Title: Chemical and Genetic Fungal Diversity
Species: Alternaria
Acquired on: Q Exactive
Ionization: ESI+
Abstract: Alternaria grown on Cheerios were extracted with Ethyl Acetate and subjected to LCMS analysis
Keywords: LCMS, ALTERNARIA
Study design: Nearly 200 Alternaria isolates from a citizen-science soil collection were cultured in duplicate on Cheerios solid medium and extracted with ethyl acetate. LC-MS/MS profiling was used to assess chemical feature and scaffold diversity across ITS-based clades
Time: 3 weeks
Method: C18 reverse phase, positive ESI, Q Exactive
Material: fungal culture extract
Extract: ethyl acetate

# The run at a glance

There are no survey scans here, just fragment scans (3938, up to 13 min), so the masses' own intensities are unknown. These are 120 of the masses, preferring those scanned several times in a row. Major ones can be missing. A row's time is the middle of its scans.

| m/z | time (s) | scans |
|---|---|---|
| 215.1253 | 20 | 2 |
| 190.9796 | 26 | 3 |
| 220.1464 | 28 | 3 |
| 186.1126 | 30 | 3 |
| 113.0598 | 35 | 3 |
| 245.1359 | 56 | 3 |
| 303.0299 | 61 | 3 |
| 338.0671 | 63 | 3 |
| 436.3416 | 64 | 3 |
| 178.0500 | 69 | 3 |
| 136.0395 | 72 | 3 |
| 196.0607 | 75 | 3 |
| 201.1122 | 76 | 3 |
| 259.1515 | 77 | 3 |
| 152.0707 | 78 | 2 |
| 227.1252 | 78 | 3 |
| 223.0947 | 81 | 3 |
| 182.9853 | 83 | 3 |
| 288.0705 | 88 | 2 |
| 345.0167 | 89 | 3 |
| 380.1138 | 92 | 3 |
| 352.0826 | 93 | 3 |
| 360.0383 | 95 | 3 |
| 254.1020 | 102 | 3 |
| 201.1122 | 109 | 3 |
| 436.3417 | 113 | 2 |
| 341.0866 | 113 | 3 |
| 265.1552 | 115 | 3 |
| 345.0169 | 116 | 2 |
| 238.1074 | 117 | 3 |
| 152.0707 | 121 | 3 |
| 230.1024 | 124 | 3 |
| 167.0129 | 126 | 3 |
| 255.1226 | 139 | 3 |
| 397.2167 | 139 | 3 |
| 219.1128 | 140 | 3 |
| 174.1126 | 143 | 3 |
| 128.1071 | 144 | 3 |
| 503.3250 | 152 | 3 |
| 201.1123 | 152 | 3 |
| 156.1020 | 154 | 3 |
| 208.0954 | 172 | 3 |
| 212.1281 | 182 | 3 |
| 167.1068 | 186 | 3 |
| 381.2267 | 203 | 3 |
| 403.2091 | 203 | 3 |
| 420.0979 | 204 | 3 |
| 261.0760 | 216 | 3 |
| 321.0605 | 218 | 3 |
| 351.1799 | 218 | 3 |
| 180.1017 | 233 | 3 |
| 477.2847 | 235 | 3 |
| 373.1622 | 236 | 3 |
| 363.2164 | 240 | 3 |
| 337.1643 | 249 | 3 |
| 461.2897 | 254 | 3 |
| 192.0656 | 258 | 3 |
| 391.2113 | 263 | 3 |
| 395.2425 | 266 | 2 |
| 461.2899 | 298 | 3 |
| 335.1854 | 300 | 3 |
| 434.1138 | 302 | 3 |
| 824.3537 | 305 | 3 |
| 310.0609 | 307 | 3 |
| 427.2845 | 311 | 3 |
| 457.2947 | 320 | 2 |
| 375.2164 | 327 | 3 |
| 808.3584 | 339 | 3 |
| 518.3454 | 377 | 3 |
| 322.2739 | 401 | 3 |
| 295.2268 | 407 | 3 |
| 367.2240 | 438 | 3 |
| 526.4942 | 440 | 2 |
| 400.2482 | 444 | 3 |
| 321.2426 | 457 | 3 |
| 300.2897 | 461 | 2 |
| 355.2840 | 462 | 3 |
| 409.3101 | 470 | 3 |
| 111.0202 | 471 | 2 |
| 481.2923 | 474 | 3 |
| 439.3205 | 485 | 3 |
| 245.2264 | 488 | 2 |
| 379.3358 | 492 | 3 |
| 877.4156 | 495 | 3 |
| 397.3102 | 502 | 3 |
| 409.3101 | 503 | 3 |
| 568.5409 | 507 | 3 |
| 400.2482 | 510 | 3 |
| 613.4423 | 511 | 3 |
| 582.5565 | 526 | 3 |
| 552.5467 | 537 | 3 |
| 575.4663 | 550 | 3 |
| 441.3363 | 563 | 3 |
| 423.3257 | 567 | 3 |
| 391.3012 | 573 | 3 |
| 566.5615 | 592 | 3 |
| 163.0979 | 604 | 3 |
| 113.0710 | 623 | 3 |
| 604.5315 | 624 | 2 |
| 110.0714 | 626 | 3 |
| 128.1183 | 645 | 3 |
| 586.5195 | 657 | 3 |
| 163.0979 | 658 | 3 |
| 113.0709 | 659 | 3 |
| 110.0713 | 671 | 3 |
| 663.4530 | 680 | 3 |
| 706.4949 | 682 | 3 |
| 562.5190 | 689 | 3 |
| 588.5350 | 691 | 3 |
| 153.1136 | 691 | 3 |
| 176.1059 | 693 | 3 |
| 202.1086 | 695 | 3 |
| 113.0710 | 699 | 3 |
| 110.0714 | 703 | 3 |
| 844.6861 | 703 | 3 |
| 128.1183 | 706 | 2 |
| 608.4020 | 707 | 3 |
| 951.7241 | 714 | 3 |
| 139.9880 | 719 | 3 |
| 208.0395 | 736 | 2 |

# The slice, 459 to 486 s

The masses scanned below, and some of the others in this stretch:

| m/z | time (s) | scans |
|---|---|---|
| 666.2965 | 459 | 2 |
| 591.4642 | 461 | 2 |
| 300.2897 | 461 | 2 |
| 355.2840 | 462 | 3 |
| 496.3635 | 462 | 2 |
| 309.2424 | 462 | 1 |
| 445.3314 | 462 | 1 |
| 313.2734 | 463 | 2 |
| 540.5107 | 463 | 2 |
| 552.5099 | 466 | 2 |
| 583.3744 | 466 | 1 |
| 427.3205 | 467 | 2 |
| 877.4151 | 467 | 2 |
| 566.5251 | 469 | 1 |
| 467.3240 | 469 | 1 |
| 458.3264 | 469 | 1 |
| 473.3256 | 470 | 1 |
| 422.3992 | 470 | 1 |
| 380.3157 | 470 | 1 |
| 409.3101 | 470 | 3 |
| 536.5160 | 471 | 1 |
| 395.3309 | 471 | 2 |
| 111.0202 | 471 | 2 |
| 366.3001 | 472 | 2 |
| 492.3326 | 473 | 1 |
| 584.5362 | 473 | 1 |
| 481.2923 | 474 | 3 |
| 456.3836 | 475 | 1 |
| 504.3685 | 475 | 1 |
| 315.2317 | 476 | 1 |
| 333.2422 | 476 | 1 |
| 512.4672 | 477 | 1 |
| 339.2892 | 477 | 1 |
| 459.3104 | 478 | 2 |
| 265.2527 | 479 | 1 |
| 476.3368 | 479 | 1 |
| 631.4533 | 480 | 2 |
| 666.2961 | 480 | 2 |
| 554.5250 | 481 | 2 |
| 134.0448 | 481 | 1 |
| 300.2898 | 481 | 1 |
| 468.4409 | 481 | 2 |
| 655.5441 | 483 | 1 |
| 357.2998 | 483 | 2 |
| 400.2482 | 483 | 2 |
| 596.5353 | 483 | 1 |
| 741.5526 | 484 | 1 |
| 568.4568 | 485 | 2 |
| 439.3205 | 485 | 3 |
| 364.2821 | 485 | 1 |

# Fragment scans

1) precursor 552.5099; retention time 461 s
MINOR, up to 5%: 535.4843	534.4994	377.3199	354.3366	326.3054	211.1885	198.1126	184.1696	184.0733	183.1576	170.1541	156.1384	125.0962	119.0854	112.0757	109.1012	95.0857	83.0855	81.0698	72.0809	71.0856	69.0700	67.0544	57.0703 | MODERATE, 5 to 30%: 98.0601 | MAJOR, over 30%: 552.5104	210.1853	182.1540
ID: Tentative composition C33H66N3O3+. A better scan would help confirm this. (p = 0.70).
Assigned peaks: 72.0809 C4H10N+ | 98.0601 C5H8NO+ | 112.0757 C6H10NO+ | 156.1384 C9H18NO+ | 170.1541 C10H20NO+ | 182.1540 C11H20NO+ | 198.1126 C10H16NO3+ | 210.1853 C13H24NO+ | 326.3054 C20H40NO2+ | 354.3366 C22H44NO2+ | 535.4843 C33H63N2O3+ | 552.5104 C33H66N3O3+ precursor

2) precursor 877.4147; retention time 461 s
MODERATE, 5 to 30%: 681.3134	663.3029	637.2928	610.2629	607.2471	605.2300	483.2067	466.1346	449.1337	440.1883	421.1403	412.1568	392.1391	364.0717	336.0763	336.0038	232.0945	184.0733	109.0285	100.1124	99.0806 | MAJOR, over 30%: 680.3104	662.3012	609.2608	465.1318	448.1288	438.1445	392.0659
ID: Fragments with one fitting formula: 109.0285 C6H5O2+, 100.1124 C6H14N+, 99.0806 C6H11O+. Formula: undetermined. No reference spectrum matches.

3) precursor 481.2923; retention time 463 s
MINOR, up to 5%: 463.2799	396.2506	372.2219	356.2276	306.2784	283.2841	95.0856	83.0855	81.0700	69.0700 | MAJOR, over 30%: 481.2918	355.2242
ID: C28H42NaO5+; most likely C28H42O5 as [M+Na]+. No structure assigned. (p = 0.83). Likely class: Prenol lipids.
Assigned peaks: 355.2242 C21H32NaO3+ | 481.2918 C28H42NaO5+ precursor

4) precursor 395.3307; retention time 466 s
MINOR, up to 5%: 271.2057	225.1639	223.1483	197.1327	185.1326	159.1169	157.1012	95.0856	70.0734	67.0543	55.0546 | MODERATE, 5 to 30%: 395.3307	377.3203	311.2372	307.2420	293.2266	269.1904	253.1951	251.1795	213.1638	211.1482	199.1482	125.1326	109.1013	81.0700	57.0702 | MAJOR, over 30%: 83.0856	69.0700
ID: The ion is C28H43O+. (p = 1.00).
Assigned peaks: 57.0702 C4H9+ | 69.0700 C5H9+ | 81.0700 C6H9+ | 83.0856 C6H11+ | 95.0856 C7H11+ | 109.1013 C8H13+ | 125.1326 C9H17+ | 199.1482 C15H19+ | 211.1482 C16H19+ | 213.1638 C16H21+ | 251.1795 C19H23+ | 253.1951 C19H25+ | 269.1904 C19H25O+ | 293.2266 C22H29+ | 307.2420 C23H31+ | 311.2372 C22H31O+ | 377.3203 C28H41+ | 395.3307 C28H43O+ precursor

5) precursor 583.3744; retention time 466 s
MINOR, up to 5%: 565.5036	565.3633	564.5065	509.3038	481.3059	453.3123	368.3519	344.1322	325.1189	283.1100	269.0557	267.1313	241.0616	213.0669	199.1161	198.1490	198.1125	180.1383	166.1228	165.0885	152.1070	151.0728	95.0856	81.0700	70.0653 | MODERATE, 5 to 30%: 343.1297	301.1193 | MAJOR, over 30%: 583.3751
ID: C29H56N2NaO6S+; most likely C29H56N2O6S as [M+Na]+. No structure assigned. (p = 0.97).
Assigned peaks: 70.0653 C4H8N+ | 81.0700 C6H9+ | 95.0856 C7H11+ | 151.0728 C7H12NaO2+ | 152.1070 C9H14NO+ | 165.0885 C8H14NaO2+ | 166.1228 C10H16NO+ | 180.1383 C11H18NO+ | 198.1125 C10H16NO3+ | 198.1490 C11H20NO2+ | 199.1161 C11H19OS+ | 267.1313 C11H20N2NaO4+ | 325.1189 C13H22N2NaO4S+ | 343.1297 C13H24N2NaO5S+ | 368.3519 C23H46NO2+ | 453.3123 C23H46N2NaO3S+ | 481.3059 C24H46N2NaO4S+ | 509.3038 C25H46N2NaO5S+ | 565.3633 C29H54N2NaO5S+ | 583.3751 C29H56N2NaO6S+ precursor
Candidates for C29H56N2O6S [M+Na]+, with the chance of each: CCCCCCCCCCCCCCCC(O)CC(=O)SCCNC(=O)CCNC(=O)C(O)C(C)(C)CO (in silico), p=0.22 | other, p=0.78

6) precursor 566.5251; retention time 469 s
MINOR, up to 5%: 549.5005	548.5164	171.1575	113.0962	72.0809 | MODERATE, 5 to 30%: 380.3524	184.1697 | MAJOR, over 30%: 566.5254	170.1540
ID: C34H68N3O3+; most likely C34H67N3O3 as [M+H]+. No structure assigned. (p = 0.86). Likely class: Fatty Acyls.
Assigned peaks: 113.0962 C7H13O+ | 170.1540 C10H20NO+ | 184.1697 C11H22NO+ | 380.3524 C24H46NO2+ | 566.5254 C34H68N3O3+ precursor

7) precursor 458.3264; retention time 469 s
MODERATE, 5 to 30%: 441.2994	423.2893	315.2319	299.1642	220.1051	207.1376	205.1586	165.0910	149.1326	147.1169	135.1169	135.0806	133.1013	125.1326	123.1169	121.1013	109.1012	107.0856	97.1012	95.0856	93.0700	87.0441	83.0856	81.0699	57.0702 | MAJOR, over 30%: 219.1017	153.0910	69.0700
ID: The ion is C28H44NO4+. (p = 0.99).
Assigned peaks: 57.0702 C4H9+ | 69.0700 C5H9+ | 81.0699 C6H9+ | 83.0856 C6H11+ | 87.0441 C4H7O2+ | 93.0700 C7H9+ | 95.0856 C7H11+ | 97.1012 C7H13+ | 107.0856 C8H11+ | 109.1012 C8H13+ | 123.1169 C9H15+ | 125.1326 C9H17+ | 133.1013 C10H13+ | 135.0806 C9H11O+ | 135.1169 C10H15+ | 147.1169 C11H15+ | 149.1326 C11H17+ | 153.0910 C9H13O2+ | 165.0910 C10H13O2+ | 205.1586 C14H21O+ | 207.1376 C13H19O2+ | 219.1017 C13H15O3+ | 299.1642 C19H23O3+ | 315.2319 C21H31O2+ | 423.2893 C28H39O3+ | 441.2994 C28H41O4+

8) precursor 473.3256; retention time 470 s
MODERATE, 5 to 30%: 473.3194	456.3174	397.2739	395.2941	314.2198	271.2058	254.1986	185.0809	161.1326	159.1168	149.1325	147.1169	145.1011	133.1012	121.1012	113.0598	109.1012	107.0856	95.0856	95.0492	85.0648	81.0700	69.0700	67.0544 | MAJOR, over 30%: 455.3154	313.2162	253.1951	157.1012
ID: The ion is C29H45O5+. (p = 1.00).
Assigned peaks: 67.0544 C5H7+ | 69.0700 C5H9+ | 81.0700 C6H9+ | 85.0648 C5H9O+ | 95.0492 C6H7O+ | 95.0856 C7H11+ | 107.0856 C8H11+ | 109.1012 C8H13+ | 113.0598 C6H9O2+ | 133.1012 C10H13+ | 145.1011 C11H13+ | 147.1169 C11H15+ | 149.1325 C11H17+ | 157.1012 C12H13+ | 159.1168 C12H15+ | 161.1326 C12H17+ | 185.0809 C9H13O4+ | 253.1951 C19H25+ | 271.2058 C19H27O+ | 313.2162 C21H29O2+ | 395.2941 C27H39O2+ | 397.2739 C26H37O3+ | 455.3154 C29H43O4+

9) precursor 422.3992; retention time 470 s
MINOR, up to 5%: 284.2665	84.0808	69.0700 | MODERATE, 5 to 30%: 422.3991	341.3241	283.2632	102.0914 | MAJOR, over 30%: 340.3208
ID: The ion is C27H52NO2+. (p = 0.96).
Assigned peaks: 84.0808 C5H10N+ | 102.0914 C5H12NO+ | 283.2632 C18H35O2+ | 340.3208 C21H42NO2+ | 422.3991 C27H52NO2+ precursor

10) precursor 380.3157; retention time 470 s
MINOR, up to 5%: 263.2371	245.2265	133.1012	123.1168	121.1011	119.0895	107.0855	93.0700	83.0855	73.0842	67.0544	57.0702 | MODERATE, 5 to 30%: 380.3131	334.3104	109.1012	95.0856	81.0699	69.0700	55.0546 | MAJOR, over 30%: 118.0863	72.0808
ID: C23H42NO3+; most likely C23H41NO3 as [M+H]+. No structure assigned. (p = 0.96). Likely class: Carboxylic acids and derivatives.
Assigned peaks: 55.0546 C4H7+ | 67.0544 C5H7+ | 69.0700 C5H9+ | 72.0808 C4H10N+ | 81.0699 C6H9+ | 83.0855 C6H11+ | 95.0856 C7H11+ | 109.1012 C8H13+ | 118.0863 C5H12NO2+ | 334.3104 C22H40NO+ | 380.3131 C23H42NO3+ precursor

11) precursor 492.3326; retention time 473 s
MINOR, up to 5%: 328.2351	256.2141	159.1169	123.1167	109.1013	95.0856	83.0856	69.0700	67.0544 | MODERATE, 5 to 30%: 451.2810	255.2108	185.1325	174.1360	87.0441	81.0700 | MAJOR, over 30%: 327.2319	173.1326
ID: C28H46NO6+; most likely C28H42O6 as [M+NH4]+. No structure assigned. (p = 0.97). Likely class: Prenol lipids.
Assigned peaks: 81.0700 C6H9+ | 87.0441 C4H7O2+ | 95.0856 C7H11+ | 173.1326 C13H17+ | 185.1325 C14H17+ | 255.2108 C19H27+ | 327.2319 C22H31O2+
Candidates for C28H42O6 [M+NH4]+, with the chance of each: CC(=O)OCCOCCOCCOC(=O)C1(C)CCCC2(C)c3ccc(C(C)C)cc3CCC12 (in silico), p=0.21 | other, p=0.79

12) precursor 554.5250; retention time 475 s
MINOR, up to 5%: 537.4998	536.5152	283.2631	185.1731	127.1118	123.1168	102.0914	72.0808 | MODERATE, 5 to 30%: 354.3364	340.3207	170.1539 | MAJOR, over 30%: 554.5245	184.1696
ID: Tentative composition C33H68N3O3+. Another ion of the same compound would help confirm this. (p = 0.61).
Assigned peaks: 127.1118 C8H15O+ | 170.1539 C10H20NO+ | 184.1696 C11H22NO+ | 283.2631 C18H35O2+ | 340.3207 C21H42NO2+ | 354.3364 C22H44NO2+ | 554.5245 C33H68N3O3+ precursor

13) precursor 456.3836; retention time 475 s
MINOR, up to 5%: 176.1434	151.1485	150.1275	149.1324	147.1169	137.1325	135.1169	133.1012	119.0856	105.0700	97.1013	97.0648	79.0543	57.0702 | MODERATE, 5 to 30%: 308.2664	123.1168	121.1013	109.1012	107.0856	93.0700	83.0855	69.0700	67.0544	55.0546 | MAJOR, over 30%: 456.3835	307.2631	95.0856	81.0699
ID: Tentative composition C30H50NO2+. (p = 0.78).
Assigned peaks: 55.0546 C4H7+ | 67.0544 C5H7+ | 69.0700 C5H9+ | 79.0543 C6H7+ | 81.0699 C6H9+ | 83.0855 C6H11+ | 93.0700 C7H9+ | 95.0856 C7H11+ | 97.1013 C7H13+ | 107.0856 C8H11+ | 109.1012 C8H13+ | 123.1168 C9H15+ | 135.1169 C10H15+ | 307.2631 C20H35O2+ | 456.3835 C30H50NO2+ precursor

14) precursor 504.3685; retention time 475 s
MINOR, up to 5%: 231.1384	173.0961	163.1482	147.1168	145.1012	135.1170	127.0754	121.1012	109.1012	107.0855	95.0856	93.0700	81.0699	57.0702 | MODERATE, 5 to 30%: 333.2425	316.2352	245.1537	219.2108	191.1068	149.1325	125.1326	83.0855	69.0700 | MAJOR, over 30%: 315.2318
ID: The ion is C30H50NO5+. (p = 0.96).
Assigned peaks: 69.0700 C5H9+ | 83.0855 C6H11+ | 95.0856 C7H11+ | 125.1326 C9H17+ | 149.1325 C11H17+ | 191.1068 C12H15O2+ | 219.2108 C16H27+ | 245.1537 C16H21O2+ | 315.2318 C21H31O2+ | 333.2425 C21H33O3+

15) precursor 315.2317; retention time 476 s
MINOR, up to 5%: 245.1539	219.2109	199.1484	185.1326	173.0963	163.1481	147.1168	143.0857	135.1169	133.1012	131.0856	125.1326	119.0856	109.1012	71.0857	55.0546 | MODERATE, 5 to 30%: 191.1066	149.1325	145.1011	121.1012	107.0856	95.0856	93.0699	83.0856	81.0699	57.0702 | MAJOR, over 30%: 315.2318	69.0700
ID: The ion is C21H31O2+. (p = 1.00).
Assigned peaks: 55.0546 C4H7+ | 57.0702 C4H9+ | 69.0700 C5H9+ | 71.0857 C5H11+ | 81.0699 C6H9+ | 83.0856 C6H11+ | 93.0699 C7H9+ | 95.0856 C7H11+ | 107.0856 C8H11+ | 109.1012 C8H13+ | 119.0856 C9H11+ | 125.1326 C9H17+ | 131.0856 C10H11+ | 133.1012 C10H13+ | 135.1169 C10H15+ | 143.0857 C11H11+ | 145.1011 C11H13+ | 147.1168 C11H15+ | 149.1325 C11H17+ | 163.1481 C12H19+ | 173.0963 C12H13O+ | 185.1326 C14H17+ | 191.1066 C12H15O2+ | 199.1484 C15H19+ | 219.2109 C16H27+ | 245.1539 C16H21O2+ | 315.2318 C21H31O2+ precursor

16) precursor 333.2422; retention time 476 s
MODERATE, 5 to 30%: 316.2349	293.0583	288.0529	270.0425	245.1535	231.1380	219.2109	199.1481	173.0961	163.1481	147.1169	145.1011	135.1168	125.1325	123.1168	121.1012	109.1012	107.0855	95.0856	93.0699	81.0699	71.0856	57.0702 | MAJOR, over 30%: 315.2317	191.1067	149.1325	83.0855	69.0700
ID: The ion is C21H33O3+. (p = 1.00).
Assigned peaks: 57.0702 C4H9+ | 69.0700 C5H9+ | 71.0856 C5H11+ | 81.0699 C6H9+ | 83.0855 C6H11+ | 93.0699 C7H9+ | 95.0856 C7H11+ | 107.0855 C8H11+ | 109.1012 C8H13+ | 123.1168 C9H15+ | 125.1325 C9H17+ | 135.1168 C10H15+ | 145.1011 C11H13+ | 147.1169 C11H15+ | 149.1325 C11H17+ | 163.1481 C12H19+ | 173.0961 C12H13O+ | 191.1067 C12H15O2+ | 199.1481 C15H19+ | 219.2109 C16H27+ | 231.1380 C15H19O2+ | 245.1535 C16H21O2+ | 315.2317 C21H31O2+

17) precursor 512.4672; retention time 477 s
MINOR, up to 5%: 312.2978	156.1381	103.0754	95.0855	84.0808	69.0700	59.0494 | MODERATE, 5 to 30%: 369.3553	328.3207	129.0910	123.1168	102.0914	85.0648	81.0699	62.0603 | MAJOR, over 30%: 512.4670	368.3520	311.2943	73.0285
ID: The ion is C31H62NO4+. (p = 0.97).
Assigned peaks: 59.0494 C3H7O+ | 62.0603 C2H8NO+ | 73.0285 C3H5O2+ | 81.0699 C6H9+ | 84.0808 C5H10N+ | 85.0648 C5H9O+ | 102.0914 C5H12NO+ | 103.0754 C5H11O2+ | 123.1168 C9H15+ | 129.0910 C7H13O2+ | 311.2943 C20H39O2+ | 328.3207 C20H42NO2+ | 368.3520 C23H46NO2+ | 512.4670 C31H62NO4+ precursor

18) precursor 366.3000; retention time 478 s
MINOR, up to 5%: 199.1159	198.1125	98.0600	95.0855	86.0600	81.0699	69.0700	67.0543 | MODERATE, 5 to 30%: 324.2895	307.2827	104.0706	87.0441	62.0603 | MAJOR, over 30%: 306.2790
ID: C22H40NO3+; most likely C22H39NO3 as [M+H]+. No structure assigned. (p = 0.84). Likely class: Fatty Acyls.
Assigned peaks: 62.0603 C2H8NO+ | 86.0600 C4H8NO+ | 87.0441 C4H7O2+ | 104.0706 C4H10NO2+ | 306.2790 C20H36NO+ | 324.2895 C20H38NO2+
Candidates for C22H39NO3 [M+H]+, with the chance of each: CCCCCC=CCC=CCCCCCCCC(=O)NCCOC(C)=O (in silico), p=0.22 | other, p=0.78

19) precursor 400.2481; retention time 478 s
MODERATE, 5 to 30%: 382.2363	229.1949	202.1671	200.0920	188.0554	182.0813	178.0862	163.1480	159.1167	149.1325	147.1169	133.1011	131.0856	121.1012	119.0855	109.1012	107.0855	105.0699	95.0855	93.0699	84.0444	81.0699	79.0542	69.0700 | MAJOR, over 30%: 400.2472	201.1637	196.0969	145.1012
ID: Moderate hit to Altersetin, CC=CC=CC1C=CC2CC(C)CCC2C1(C)C(O)=C1C(=O)C(C(C)O)N=C1O; C24H33NO4 as [M+H]+. The formula is firmer than the structure. The isomer CC=CC=CC1C=CC2CC(C)CCC2C1(C)C(=O)c1c(O)[nH]c(C(C)O)c1O fits about as well.
Assigned peaks: 79.0542 C6H7+ | 81.0699 C6H9+ | 84.0444 C4H6NO+ | 93.0699 C7H9+ | 95.0855 C7H11+ | 105.0699 C8H9+ | 107.0855 C8H11+ | 109.1012 C8H13+ | 119.0855 C9H11+ | 131.0856 C10H11+ | 133.1011 C10H13+ | 145.1012 C11H13+ | 147.1169 C11H15+ | 159.1167 C12H15+ | 163.1480 C12H19+ | 178.0862 C10H12NO2+ | 182.0813 C9H12NO3+ | 196.0969 C10H14NO3+ | 201.1637 C15H21+ | 400.2472 C24H34NO4+ precursor

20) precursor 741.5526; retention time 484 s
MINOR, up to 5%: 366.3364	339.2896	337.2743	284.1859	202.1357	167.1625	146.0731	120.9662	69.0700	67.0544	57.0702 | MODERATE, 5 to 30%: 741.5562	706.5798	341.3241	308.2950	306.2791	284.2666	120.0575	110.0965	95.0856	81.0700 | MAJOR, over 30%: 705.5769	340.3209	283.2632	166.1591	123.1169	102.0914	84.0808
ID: Mass differences fit HCl to 705.5769. Fragments with one fitting formula: 166.1591 C11H20N+, 123.1169 C9H15+, 110.0965 C7H12N+, 102.0914 C5H12NO+, 95.0856 C7H11+, 84.0808 C5H10N+, 81.0700 C6H9+. Formula: undetermined. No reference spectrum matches.

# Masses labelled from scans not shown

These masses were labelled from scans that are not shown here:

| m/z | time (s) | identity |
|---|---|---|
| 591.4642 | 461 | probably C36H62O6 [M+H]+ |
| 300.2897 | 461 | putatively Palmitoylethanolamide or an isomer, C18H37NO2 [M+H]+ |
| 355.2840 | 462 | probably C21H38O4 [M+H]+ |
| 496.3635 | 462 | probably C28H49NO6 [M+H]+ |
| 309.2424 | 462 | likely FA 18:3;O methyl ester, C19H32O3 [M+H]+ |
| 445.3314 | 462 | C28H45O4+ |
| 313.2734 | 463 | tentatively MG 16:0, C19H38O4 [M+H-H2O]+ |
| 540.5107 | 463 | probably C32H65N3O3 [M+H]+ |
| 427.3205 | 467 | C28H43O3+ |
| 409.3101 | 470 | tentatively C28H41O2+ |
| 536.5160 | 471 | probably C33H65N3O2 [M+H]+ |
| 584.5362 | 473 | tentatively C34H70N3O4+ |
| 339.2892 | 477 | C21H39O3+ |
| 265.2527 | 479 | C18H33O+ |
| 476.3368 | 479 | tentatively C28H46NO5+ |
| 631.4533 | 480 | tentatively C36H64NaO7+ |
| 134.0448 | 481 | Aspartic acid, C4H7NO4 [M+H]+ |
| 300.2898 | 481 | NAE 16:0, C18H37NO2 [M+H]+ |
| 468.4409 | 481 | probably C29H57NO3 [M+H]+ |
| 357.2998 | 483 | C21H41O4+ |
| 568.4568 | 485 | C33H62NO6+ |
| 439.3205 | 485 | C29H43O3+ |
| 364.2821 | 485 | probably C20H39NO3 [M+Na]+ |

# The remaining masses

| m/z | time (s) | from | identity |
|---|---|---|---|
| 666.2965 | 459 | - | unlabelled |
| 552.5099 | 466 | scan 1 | tentatively C33H66N3O3+ |
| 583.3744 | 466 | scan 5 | probably C29H56N2O6S [M+Na]+ |
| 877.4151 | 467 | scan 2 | unlabelled |
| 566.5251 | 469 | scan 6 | probably C34H67N3O3 [M+H]+ |
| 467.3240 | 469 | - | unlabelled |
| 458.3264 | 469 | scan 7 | C28H44NO4+ |
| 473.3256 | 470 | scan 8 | C29H45O5+ |
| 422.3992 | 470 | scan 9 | C27H52NO2+ |
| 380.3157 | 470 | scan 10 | probably C23H41NO3 [M+H]+ |
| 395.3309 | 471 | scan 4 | C28H43O+ |
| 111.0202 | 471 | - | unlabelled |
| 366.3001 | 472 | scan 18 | probably C22H39NO3 [M+H]+ |
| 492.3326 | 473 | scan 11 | probably C28H42O6 [M+NH4]+ |
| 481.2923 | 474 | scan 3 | probably C28H42O5 [M+Na]+ |
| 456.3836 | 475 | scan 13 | tentatively C30H50NO2+ |
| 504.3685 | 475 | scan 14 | C30H50NO5+ |
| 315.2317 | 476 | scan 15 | C21H31O2+ |
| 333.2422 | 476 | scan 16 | C21H33O3+ |
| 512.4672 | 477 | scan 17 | C31H62NO4+ |
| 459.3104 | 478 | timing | probably [M+H]+ of the molecule that gives 481.2923 (C28H42O5) |
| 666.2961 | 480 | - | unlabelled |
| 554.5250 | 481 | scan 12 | tentatively C33H68N3O3+ |
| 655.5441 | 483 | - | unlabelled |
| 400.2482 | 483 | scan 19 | tentatively Altersetin or an isomer, C24H33NO4 [M+H]+ |
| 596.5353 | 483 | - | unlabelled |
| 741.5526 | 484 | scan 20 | unlabelled |

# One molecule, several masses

- At 474 s, 2 masses probably come from one molecule, C28H42O5: 481.2923 [M+Na]+ and 459.3104 [M+H]+.